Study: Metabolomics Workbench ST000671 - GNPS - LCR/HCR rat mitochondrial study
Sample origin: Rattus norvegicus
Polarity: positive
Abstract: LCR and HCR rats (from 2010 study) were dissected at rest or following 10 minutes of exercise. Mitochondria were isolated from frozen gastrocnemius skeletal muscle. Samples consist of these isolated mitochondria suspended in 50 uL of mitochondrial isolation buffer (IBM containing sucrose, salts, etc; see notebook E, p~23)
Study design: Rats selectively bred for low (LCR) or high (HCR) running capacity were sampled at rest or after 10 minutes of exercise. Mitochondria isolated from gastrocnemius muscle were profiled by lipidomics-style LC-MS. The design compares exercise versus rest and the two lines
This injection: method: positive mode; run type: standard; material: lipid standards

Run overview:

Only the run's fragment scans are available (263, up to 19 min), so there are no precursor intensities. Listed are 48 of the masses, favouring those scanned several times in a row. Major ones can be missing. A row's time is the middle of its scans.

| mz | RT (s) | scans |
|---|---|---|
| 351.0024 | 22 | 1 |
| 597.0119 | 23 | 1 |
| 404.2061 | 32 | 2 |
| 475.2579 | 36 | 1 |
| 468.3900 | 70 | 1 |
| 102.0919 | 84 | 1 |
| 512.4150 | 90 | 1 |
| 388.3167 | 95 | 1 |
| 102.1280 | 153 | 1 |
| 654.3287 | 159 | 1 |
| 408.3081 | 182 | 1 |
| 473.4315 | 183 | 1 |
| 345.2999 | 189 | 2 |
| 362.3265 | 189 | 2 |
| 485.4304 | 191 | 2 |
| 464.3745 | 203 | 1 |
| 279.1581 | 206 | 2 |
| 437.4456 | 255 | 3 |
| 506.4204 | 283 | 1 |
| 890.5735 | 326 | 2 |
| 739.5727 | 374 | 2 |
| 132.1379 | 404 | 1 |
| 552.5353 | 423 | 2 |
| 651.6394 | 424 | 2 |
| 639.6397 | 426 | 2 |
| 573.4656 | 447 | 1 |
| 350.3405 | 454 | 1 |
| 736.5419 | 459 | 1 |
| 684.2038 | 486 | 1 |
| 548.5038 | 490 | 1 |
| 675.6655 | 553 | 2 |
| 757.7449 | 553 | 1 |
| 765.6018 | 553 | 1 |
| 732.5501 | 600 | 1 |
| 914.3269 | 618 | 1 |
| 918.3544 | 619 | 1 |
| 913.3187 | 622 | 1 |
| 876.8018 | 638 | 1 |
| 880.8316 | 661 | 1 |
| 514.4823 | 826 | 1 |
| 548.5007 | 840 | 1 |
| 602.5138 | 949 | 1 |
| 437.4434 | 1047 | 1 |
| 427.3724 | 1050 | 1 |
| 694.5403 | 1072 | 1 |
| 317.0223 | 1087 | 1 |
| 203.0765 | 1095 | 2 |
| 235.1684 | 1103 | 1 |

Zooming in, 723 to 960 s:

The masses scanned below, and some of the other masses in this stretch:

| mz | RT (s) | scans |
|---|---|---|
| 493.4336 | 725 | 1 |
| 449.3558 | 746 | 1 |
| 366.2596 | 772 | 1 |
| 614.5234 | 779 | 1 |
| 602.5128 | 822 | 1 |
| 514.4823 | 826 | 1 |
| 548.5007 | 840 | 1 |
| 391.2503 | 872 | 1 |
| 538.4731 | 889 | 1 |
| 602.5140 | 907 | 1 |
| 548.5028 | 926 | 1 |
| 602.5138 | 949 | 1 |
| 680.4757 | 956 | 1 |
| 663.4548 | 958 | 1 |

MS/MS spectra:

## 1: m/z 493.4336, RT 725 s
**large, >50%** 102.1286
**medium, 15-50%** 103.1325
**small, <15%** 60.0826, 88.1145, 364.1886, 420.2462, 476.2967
Low-mass fragments fit 102.1286 C6H16N+. Tentative formulas, best first: C30H57N2O3+ 0.14.

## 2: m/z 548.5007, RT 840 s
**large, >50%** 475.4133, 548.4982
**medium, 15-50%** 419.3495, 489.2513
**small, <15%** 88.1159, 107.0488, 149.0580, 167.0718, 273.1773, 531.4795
Tentative formulas, best first: C35H66NO3+ 0.44.

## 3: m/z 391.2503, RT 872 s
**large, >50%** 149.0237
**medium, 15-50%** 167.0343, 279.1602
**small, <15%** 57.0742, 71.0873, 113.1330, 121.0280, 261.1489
Best ion formula, uncertain: C20H39O5S+. The call may need more than this one scan.

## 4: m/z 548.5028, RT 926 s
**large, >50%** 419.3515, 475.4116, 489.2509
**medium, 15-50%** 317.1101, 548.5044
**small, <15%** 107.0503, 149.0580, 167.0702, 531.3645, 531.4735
Assigned product ions: 475.4116 C31H55O3+, 419.3515 C27H47O3+. [M+NH4]+ of C35H62O3; probably Irganox 1076, CCCCCCCCCCCCCCCCCCOC(=O)CCc1cc(C(C)(C)C)c(O)c(C(C)(C)C)c1 or a near isomer. Estimated probability 0.84. Class: Fatty Acyls.
Chance of each structure for C35H62O3 [M+NH4]+: Irganox 1076, CCCCCCCCCCCCCCCCCCOC(=O)CCc1cc(C(C)(C)C)c(O)c(C(C)(C)C)c1 0.37; octadecyl 3-(2,3-ditert-butyl-4-hydroxyphenyl)propanoate, CCCCCCCCCCCCCCCCCCOC(=O)CCc1ccc(O)c(C(C)(C)C)c1C(C)(C)C 0.03; not listed 0.60

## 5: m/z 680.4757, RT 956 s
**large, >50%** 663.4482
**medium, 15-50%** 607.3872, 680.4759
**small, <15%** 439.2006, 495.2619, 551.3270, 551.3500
Losses from the precursor: NH3 to 663.4482. Best ion formula, uncertain: C42H67NO4P+. This ion alone may not settle the call.

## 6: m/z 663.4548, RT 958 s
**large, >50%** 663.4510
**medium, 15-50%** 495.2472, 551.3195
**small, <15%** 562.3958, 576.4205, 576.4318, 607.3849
Best ion formula, uncertain: C42H64O4P+.

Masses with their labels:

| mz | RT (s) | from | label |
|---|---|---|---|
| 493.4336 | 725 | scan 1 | unlabelled |
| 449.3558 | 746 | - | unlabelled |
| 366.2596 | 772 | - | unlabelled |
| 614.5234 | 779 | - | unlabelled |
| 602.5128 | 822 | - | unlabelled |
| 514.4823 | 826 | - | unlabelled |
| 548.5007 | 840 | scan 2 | unlabelled |
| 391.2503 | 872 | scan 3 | tentatively C20H39O5S+ |
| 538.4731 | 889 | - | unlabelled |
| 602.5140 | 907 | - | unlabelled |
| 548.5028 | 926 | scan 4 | likely Irganox 1076 or an isomer, C35H62O3 [M+NH4]+, usually a lab contaminant |
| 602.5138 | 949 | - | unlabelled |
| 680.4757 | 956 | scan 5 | tentatively C42H67NO4P+ |
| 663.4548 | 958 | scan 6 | tentatively C42H64O4P+ |